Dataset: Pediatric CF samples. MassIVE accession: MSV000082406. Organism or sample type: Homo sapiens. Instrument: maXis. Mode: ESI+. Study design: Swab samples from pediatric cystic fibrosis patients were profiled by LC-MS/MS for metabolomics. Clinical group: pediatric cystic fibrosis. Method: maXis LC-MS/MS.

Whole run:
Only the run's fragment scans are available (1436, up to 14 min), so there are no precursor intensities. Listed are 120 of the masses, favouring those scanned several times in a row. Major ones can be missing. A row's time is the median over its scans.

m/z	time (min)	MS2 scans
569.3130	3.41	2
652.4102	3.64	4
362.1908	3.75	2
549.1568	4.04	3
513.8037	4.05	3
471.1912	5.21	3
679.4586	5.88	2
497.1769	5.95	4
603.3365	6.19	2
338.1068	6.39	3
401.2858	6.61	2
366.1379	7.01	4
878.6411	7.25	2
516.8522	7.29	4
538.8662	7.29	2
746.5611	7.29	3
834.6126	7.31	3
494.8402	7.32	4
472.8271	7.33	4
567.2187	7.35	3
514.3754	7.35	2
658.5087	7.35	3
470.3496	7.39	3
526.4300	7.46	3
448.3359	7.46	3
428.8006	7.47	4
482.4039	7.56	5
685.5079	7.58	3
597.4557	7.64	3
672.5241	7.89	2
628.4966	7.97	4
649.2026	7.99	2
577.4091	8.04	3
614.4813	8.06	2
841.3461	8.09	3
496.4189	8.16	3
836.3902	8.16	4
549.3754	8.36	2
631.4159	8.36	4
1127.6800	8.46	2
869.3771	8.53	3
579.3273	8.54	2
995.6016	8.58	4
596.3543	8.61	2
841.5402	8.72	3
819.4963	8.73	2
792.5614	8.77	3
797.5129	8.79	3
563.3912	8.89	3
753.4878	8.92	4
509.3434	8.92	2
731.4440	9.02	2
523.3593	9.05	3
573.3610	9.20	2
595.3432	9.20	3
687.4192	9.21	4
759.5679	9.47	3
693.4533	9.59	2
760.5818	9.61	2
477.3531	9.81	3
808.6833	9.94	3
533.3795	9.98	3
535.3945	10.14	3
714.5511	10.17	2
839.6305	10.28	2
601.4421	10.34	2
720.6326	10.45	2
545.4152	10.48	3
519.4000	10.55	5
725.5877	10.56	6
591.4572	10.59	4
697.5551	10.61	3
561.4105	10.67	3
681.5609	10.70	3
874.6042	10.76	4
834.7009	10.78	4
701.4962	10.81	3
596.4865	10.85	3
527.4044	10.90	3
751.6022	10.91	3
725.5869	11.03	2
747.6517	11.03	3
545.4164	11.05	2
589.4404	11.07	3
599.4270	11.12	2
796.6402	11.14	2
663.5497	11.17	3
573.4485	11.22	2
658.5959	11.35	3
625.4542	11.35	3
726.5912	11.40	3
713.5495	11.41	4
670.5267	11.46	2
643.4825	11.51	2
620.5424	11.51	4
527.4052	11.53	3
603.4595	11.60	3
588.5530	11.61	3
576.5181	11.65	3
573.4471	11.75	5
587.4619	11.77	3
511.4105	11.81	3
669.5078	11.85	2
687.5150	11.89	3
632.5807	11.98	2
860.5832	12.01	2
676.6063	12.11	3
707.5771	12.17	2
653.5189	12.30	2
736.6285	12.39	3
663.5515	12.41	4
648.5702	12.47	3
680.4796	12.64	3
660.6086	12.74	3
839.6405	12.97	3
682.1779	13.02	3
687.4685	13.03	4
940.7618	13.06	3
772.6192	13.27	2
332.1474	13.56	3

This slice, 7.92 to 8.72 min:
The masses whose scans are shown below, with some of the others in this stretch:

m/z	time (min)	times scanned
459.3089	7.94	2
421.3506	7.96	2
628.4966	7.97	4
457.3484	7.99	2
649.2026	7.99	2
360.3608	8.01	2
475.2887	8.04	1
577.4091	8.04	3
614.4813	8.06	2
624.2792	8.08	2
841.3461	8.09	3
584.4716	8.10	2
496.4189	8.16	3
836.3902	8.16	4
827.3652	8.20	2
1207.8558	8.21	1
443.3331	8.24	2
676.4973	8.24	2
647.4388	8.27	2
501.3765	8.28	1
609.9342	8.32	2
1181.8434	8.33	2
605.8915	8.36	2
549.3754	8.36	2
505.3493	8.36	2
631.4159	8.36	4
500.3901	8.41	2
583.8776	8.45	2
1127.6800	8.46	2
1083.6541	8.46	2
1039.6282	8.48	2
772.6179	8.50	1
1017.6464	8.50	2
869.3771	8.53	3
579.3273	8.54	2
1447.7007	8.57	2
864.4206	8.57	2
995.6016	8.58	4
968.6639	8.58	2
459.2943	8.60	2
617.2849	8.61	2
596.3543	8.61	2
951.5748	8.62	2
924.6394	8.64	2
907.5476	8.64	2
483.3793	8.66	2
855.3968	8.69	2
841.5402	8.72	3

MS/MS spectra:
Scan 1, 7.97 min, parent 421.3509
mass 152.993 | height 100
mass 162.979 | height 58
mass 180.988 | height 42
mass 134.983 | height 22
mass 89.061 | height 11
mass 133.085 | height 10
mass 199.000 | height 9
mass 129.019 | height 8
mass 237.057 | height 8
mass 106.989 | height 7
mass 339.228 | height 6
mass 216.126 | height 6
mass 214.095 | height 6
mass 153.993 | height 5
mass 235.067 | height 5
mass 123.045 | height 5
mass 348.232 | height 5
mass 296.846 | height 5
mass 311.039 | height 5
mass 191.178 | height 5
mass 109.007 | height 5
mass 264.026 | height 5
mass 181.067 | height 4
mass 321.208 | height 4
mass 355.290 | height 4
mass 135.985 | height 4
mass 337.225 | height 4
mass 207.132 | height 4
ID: Tentative composition C23H49O6+. The call may need more than this one scan. Some main peaks are unassigned, so the spectrum may be mixed.

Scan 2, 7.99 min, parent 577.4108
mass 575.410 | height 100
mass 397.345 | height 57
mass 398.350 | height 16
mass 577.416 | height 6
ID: Tentative composition C34H57O7+. A better scan would help confirm this. Some main peaks are unassigned, so the spectrum may be mixed.

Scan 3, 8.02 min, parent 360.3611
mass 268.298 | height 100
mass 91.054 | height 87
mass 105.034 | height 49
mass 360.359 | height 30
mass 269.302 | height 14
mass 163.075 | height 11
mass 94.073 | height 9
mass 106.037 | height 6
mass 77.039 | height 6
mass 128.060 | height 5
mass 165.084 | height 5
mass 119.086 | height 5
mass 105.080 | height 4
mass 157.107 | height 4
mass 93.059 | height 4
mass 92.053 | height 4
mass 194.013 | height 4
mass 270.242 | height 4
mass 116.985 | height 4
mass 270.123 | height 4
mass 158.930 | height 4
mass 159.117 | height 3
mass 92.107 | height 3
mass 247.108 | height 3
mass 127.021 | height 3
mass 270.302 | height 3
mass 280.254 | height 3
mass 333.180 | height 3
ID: [M]+ of C25H46N: Cetalkonium, CCCCCCCCCCCCCCCC[N+](C)(C)Cc1ccccc1, or an isomer much like it. Class: Benzene and substituted derivatives.
Peaks: 360.359: C25H46N+ precursor; 268.298: C18H38N+ (C7H8 lost); 119.086: C9H11+; 91.054: C7H7+

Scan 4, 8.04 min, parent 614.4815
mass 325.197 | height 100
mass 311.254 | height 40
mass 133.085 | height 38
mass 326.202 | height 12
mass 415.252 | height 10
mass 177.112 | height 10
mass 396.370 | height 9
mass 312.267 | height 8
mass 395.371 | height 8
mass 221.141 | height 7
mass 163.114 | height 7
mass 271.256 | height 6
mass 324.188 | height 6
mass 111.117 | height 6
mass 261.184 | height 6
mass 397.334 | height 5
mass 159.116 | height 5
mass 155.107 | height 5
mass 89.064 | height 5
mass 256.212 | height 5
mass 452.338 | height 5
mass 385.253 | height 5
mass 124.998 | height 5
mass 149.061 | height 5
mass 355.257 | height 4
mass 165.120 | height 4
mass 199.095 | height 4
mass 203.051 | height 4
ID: Tentative composition C31H68NO10+. A better scan would help confirm this.

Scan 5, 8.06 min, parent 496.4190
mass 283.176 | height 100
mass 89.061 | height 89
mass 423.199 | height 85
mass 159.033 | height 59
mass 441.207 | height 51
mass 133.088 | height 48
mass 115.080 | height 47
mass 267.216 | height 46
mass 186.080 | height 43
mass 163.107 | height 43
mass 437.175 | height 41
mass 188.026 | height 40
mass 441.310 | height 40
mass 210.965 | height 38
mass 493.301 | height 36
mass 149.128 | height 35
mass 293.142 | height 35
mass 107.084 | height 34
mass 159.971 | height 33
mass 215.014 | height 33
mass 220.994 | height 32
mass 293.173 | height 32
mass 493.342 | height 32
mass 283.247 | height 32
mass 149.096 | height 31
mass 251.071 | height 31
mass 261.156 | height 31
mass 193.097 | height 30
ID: Tentative composition C26H58NO7+. Some main peaks are unassigned, so the spectrum may be mixed.

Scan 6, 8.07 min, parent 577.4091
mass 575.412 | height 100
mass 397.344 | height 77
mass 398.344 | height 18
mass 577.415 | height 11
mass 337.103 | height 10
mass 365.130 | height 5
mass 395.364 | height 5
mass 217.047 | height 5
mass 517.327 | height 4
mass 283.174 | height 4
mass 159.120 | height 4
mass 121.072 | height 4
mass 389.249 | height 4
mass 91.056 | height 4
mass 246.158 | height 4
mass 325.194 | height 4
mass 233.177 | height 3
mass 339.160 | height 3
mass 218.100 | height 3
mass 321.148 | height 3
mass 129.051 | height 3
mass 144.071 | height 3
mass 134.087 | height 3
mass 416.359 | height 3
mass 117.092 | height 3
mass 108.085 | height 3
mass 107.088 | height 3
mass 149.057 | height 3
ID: Tentative composition C34H57O7+. A better scan would help confirm this.

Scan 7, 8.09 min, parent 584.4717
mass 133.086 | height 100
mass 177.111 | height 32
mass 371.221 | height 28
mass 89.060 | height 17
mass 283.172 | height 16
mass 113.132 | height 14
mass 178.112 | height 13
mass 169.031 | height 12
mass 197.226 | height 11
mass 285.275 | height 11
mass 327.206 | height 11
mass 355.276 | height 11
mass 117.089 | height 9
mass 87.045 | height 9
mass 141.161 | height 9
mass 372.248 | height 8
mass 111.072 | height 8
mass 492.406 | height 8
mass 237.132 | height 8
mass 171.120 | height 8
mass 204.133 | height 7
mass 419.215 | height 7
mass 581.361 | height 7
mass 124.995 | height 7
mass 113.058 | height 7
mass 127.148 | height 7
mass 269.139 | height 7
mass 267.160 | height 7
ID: [M+NH4]+ of C30H62O9; probably CCCCCCCCCCCCCCOCCOCCOCCOCCOCCOCCOCCOCCO or a near isomer. Class: Organooxygen compounds.
Peaks: 267.160: C15H23O4+; 237.132: C10H21O6+; 197.226: C14H29+; 177.111: C8H17O4+; 133.086: C6H13O3+; 127.148: C9H19+; 113.132: C8H17+; 89.060: C4H9O2+

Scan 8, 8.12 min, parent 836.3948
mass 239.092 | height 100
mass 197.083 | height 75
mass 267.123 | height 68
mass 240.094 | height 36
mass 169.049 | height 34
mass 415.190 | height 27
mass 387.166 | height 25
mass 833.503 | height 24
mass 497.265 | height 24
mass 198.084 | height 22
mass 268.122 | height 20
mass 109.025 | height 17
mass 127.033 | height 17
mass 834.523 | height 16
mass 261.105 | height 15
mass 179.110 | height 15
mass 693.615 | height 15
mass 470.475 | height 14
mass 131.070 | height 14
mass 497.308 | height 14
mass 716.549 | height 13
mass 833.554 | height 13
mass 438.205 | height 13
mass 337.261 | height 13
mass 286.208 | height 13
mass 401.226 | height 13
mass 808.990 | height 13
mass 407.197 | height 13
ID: By mass alone: 131.070 C6H11O3+. Formula: undetermined. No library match.

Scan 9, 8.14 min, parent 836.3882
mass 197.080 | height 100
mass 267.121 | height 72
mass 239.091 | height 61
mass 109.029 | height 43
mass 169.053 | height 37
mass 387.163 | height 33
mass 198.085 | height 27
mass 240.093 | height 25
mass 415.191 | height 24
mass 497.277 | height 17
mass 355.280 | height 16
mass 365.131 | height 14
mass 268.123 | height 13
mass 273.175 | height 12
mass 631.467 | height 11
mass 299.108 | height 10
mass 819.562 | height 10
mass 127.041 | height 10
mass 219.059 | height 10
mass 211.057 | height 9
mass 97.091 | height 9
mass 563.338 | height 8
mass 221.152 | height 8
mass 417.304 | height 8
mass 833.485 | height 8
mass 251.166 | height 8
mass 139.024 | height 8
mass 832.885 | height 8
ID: The ion is C38H62NO19+. A better scan would help confirm this.
Peaks: 563.338: C28H51O11+; 415.191: C30H25NO+•; 387.163: C18H27O9+; 365.131: C29H17+; 267.121: C14H19O5+; 239.091: C12H15O5+; 221.152: C14H21O2+; 197.080: C10H13O4+; 139.024: C3H7O6+; 109.029: C6H5O2+

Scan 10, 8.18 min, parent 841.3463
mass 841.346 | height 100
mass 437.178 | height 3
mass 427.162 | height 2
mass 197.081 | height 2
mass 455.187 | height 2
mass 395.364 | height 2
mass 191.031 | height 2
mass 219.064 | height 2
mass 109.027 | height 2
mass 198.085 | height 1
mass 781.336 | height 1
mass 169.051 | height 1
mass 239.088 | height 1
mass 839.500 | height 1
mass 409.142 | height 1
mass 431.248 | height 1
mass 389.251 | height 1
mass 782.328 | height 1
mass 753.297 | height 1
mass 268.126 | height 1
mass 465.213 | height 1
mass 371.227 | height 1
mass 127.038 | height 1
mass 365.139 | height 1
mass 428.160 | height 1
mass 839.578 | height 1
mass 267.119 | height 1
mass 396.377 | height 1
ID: [M+Na]+ of C38H58O19; a weak lead is CC(=O)OCC1(OC2OC(COC(=O)C(C)C)C(OC(=O)C(C)C)C(OC(=O)C(C)C)C2OC(=O)C(C)C)OC(COC(=O)C(C)C)C(OC(C)=O)C1OC(C)=O or something close to it. Another ion of the same compound would help confirm this.
Peaks: 841.346: C38H58NaO19+ precursor; 782.328: C36H55NaO17+•; 753.297: C36H49O17+; 465.213: C24H33O9+; 455.187: C20H32NaO10+; 431.248: C18H39O11+; 409.142: C27H21O4+; 371.227: C16H35O9+; 365.139: C13H26NaO10+; 267.119: C12H20NaO5+; 239.088: C10H16NaO5+; 219.064: C12H11O4+; 197.081: C10H13O4+; 191.031: C8H8NaO4+; 127.038: C6H7O3+

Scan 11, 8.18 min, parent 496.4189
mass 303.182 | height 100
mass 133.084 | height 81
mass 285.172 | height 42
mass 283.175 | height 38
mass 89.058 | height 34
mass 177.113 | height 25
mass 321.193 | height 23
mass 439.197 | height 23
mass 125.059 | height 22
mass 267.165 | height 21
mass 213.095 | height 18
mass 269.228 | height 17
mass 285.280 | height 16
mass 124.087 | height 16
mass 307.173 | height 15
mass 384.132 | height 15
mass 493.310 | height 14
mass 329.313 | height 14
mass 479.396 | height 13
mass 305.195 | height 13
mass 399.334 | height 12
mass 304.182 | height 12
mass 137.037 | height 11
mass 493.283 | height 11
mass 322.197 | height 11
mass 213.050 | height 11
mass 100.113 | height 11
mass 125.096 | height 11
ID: Tentative composition C26H58NO7+. Some main peaks are unassigned, so the spectrum may be mixed.

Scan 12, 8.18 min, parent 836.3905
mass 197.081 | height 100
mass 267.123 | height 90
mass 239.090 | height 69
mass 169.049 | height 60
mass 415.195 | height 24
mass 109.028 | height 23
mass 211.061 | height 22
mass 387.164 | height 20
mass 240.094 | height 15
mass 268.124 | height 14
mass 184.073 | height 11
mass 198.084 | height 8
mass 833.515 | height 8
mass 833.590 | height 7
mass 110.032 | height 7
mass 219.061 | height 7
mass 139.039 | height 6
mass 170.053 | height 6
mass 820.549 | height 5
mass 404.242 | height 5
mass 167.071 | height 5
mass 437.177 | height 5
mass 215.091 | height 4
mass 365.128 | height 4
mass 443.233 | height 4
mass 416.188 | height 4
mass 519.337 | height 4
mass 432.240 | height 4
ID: Appears at about the same time as scan 10, and the two masses fit one molecule, C38H58O19, as [M+Na]+ there and [M+NH4]+ here. So this ion is probably C38H62NO19+.
Peaks: 415.195: C20H31O9+; 404.242: C23H34NO5+; 387.164: C18H27O9+; 365.128: C11H25O13+; 267.123: C14H19O5+; 239.090: C12H15O5+; 215.091: C10H15O5+; 211.061: C13H9NO2+•; 197.081: C10H13O4+; 169.049: C8H9O4+; 167.071: C9H11O3+; 139.039: C7H7O3+; 109.028: C6H5O2+

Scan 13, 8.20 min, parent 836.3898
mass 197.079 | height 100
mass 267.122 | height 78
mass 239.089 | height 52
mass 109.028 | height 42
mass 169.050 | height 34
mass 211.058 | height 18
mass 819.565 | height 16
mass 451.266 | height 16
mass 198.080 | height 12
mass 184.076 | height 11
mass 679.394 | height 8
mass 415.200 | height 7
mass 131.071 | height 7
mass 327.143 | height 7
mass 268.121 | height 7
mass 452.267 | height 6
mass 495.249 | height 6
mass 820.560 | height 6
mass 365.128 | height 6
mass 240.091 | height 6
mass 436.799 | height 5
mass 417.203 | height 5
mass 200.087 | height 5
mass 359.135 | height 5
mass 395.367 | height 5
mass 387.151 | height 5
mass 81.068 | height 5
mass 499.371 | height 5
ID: Elutes with scan 10, and the two masses fit one molecule, C38H58O19, as [M+Na]+ there and [M+NH4]+ here. So this ion is probably C38H62NO19+.

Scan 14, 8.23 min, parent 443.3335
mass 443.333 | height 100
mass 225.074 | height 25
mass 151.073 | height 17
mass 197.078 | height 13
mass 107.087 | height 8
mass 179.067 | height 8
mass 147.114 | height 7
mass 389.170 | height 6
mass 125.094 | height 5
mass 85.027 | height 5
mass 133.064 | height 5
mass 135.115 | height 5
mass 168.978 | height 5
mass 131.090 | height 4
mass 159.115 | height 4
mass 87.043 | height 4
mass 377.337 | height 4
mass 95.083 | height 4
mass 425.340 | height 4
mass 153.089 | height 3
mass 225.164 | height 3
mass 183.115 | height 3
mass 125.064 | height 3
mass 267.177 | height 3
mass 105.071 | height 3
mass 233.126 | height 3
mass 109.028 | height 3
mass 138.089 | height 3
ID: By mass alone: 109.028 C6H5O2+. Formula: undetermined. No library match.

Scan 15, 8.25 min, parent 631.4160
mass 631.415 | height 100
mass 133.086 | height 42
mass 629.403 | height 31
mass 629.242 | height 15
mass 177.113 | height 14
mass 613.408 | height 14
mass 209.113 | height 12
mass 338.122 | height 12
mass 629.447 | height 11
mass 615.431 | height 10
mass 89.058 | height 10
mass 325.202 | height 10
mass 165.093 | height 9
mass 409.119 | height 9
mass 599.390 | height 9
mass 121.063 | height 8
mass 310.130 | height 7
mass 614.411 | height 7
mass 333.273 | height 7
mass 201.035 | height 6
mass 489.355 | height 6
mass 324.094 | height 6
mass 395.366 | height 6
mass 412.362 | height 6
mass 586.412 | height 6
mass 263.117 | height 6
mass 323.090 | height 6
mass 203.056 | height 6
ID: Tentative composition C35H60NaO8+. Another ion of the same compound would help confirm this.

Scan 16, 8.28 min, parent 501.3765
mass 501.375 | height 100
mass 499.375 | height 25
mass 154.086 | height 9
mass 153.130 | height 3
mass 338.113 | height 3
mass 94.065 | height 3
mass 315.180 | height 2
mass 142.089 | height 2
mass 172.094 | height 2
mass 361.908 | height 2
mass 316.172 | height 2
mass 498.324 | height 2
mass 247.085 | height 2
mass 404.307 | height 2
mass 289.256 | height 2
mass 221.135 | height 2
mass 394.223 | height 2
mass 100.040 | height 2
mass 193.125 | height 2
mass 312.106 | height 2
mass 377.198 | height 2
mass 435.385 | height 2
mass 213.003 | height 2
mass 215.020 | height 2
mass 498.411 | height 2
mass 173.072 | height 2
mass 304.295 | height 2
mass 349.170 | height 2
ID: By mass alone: 154.086 C8H12NO2+, 100.040 C4H6NO2+, 94.065 C6H8N+. Formula: undetermined. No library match.

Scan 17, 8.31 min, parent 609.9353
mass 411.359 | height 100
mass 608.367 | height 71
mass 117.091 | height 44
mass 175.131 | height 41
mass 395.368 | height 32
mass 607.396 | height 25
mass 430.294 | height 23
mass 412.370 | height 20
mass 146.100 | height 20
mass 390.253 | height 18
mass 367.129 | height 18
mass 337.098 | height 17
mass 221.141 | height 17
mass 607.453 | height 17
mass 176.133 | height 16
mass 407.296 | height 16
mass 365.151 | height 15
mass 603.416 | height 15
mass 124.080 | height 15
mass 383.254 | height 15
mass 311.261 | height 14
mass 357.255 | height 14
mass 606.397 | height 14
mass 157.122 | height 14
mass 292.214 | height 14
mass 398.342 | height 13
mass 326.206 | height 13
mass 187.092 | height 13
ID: By mass alone: 157.122 C9H17O2+, 117.091 C6H13O2+. Formula: undetermined. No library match.

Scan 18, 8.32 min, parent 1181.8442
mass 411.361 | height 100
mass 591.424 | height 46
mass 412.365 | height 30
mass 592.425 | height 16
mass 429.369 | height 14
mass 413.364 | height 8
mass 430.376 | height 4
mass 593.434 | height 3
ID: The ion is C70H117O14+.
Peaks: 429.369: C29H49O2+; 411.361: C29H47O+

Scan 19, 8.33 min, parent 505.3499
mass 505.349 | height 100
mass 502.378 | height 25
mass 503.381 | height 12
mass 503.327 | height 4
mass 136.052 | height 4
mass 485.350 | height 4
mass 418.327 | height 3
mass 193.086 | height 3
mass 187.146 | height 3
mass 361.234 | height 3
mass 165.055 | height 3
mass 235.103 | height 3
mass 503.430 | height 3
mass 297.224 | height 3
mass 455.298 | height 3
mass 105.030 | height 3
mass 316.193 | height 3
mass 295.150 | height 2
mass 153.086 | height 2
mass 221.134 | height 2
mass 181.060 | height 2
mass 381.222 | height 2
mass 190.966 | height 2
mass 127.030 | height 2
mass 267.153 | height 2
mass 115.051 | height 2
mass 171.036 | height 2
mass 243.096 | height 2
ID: Tentative composition C30H49O6+. A better scan would help confirm this.

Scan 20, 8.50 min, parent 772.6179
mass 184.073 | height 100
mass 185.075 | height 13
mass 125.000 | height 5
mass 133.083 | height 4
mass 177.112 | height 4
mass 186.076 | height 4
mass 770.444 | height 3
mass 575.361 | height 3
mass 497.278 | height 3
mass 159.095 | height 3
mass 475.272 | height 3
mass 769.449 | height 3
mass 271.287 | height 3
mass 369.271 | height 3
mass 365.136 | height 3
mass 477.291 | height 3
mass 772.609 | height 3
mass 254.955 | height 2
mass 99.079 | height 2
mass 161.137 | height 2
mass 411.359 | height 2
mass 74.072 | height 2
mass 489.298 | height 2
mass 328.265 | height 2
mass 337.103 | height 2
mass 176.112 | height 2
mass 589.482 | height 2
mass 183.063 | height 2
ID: Level 3: PC O-36:2 | C44H86NO7P | [M+H]+.
Peaks: 184.073: C5H15NO4P+; 125.000: C2H6O4P+

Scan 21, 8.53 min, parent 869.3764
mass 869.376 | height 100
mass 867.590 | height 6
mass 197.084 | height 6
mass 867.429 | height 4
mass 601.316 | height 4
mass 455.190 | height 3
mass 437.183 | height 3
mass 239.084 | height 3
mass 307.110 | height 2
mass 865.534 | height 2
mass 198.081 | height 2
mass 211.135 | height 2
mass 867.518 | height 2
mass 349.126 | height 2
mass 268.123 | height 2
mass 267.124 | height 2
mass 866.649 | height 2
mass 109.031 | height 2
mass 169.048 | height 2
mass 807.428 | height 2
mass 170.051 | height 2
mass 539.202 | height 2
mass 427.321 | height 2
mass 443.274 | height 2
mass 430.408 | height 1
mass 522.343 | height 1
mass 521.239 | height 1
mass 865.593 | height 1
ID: Tentative composition C40H62NaO19+. Another ion of the same compound would help confirm this.

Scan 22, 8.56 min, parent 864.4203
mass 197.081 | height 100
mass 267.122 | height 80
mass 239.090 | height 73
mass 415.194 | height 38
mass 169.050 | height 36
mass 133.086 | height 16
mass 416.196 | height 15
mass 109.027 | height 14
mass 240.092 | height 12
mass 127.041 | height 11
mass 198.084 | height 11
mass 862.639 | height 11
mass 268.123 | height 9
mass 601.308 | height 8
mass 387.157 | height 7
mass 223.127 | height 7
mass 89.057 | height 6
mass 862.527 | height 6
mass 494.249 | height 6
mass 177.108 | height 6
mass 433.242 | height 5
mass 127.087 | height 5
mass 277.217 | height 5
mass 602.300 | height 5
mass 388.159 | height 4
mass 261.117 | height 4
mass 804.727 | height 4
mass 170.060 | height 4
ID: C40H66NO19+; most likely C40H62O19 as [M+NH4]+. No structure assigned.
Peaks: 602.300: C25H48NO15+; 433.242: C21H37O9+; 415.194: C20H31O9+; 388.159: C17H26NO9+; 387.157: C25H23O4+; 277.217: C18H29O2+; 267.122: C14H19O5+; 239.090: C12H15O5+; 197.081: C10H13O4+; 170.060: C11H8NO+; 133.086: C6H13O3+
Chance of each structure for C40H62O19 [M+NH4]+: Sucrose acetate isobutyrate, CC(=O)OCC1OC(OC2(COC(C)=O)OC(COC(=O)C(C)C)C(OC(=O)C(C)C)C2OC(=O)C(C)C)C(OC(=O)C(C)C)C(OC(=O)C(C)C)C1OC(=O)C(C)C, p=0.19; CC(=O)OCC1OC(OC2(COC(=O)C(C)C)OC(COC(C)=O)C(OC(=O)C(C)C)C2OC(=O)C(C)C)C(OC(=O)C(C)C)C(OC(=O)C(C)C)C1OC(=O)C(C)C, p=0.11; CC(=O)OCC1(OC2OC(COC(=O)C(C)C)C(OC(=O)C(C)C)C(OC(=O)C(C)C)C2OC(=O)C(C)C)OC(COC(=O)C(C)C)C(OC(=O)C(C)C)C1OC(C)=O, p=0.06; CC(=O)OCC1(OC2OC(COC(=O)C(C)C)C(OC(=O)C(C)C)C(OC(=O)C(C)C)C2OC(C)=O)OC(COC(=O)C(C)C)C(OC(=O)C(C)C)C1OC(=O)C(C)C, p=0.06; not listed, p=0.58

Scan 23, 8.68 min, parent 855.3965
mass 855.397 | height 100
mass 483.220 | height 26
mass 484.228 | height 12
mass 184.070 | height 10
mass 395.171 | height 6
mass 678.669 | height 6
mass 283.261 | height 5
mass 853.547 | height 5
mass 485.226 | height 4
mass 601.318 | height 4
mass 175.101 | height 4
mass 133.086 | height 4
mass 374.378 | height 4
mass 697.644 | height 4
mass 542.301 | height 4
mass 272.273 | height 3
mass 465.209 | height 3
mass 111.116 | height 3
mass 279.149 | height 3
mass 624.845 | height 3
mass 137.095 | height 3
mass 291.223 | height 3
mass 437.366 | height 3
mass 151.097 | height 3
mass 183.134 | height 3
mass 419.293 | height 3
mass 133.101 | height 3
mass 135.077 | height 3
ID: By mass alone: 133.101 C10H13+, 133.086 C6H13O3+, 111.116 C8H15+. Formula: undetermined. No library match.

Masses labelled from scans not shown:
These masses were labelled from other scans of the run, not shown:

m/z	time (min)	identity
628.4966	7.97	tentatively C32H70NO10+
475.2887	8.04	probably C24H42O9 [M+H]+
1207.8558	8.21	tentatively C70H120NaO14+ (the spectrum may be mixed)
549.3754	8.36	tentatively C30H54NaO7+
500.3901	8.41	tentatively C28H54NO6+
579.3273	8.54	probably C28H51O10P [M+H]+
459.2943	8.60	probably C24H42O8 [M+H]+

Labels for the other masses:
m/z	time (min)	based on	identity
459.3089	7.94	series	probably a PEG-type polymer or detergent, one of a series with steps of C2H4O
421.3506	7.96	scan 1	tentatively C23H49O6+ (the spectrum may be mixed)
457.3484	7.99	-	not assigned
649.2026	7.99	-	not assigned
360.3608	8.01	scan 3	Cetalkonium or an isomer, C25H46N [M]+, usually a lab contaminant
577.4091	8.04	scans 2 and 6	tentatively C34H57O7+ (the spectrum may be mixed)
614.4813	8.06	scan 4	tentatively C31H68NO10+
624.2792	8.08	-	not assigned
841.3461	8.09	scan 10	tentatively CC(=O)OCC1(OC2OC(COC(=O)C(C)C)C(OC(=O)C(C)C)C(OC(=O)C(C)C)C2OC(=O)C(C)C)OC(COC(=O)C(C)C)C(OC(C)=O)C1OC(C)=O or an isomer, C38H58O19 [M+Na]+
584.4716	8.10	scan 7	likely CCCCCCCCCCCCCCOCCOCCOCCOCCOCCOCCOCCOCCO or an isomer, C30H62O9 [M+NH4]+, usually a lab contaminant
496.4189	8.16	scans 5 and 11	tentatively C26H58NO7+ (the spectrum may be mixed)
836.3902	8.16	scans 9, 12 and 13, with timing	probably [M+NH4]+ of the molecule that gives 841.3461 (C38H58O19)
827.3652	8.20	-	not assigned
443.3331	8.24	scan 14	not assigned
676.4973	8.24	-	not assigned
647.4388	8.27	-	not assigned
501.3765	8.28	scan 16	not assigned
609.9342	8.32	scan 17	not assigned
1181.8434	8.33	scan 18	C70H117O14+
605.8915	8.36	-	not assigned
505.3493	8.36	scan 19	tentatively C30H49O6+
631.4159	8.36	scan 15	tentatively C35H60NaO8+
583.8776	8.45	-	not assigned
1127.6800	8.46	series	probably a PEG-type polymer or detergent, one of a series with steps of C2H4O
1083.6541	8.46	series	probably a PEG-type polymer or detergent, one of a series with steps of C2H4O
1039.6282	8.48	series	probably a PEG-type polymer or detergent, one of a series with steps of C2H4O
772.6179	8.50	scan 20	PC O-36:2, C44H86NO7P [M+H]+
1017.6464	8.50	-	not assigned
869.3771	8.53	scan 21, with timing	probably [M+Na]+ of the molecule that gives 864.4206 (C40H62O19)
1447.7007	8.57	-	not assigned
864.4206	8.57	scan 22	probably C40H62O19 [M+NH4]+
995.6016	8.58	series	probably a PEG-type polymer or detergent, one of a series with steps of C2H4O
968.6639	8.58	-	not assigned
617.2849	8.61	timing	probably [M+K]+ of the molecule that gives 579.3273 (C28H51O10P)
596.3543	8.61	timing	probably [M+NH4]+ of the molecule that gives 579.3273 (C28H51O10P)
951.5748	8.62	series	probably a PEG-type polymer or detergent, one of a series with steps of C2H4O
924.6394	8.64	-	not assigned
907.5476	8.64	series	probably a PEG-type polymer or detergent, one of a series with steps of C2H4O
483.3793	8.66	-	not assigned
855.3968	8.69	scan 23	not assigned
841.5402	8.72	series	probably a PEG-type polymer or detergent, one of a series with steps of C2H4O

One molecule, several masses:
- At 8.09 min, 2 masses probably come from one molecule, tentatively CC(=O)OCC1(OC2OC(COC(=O)C(C)C)C(OC(=O)C(C)C)C(OC(=O)C(C)C)C2OC(=O)C(C)C)OC(COC(=O)C(C)C)C(OC(C)=O)C1OC(C)=O or an isomer (C38H58O19): 841.3461 [M+Na]+ and 836.3902 [M+NH4]+.
- At 8.54 min, 3 masses probably come from one molecule, C28H51O10P: 579.3273 [M+H]+, 596.3543 [M+NH4]+ and 617.2849 [M+K]+.
- At 8.57 min, 2 masses probably come from one molecule, C40H62O19: 864.4206 [M+NH4]+ and 869.3771 [M+Na]+.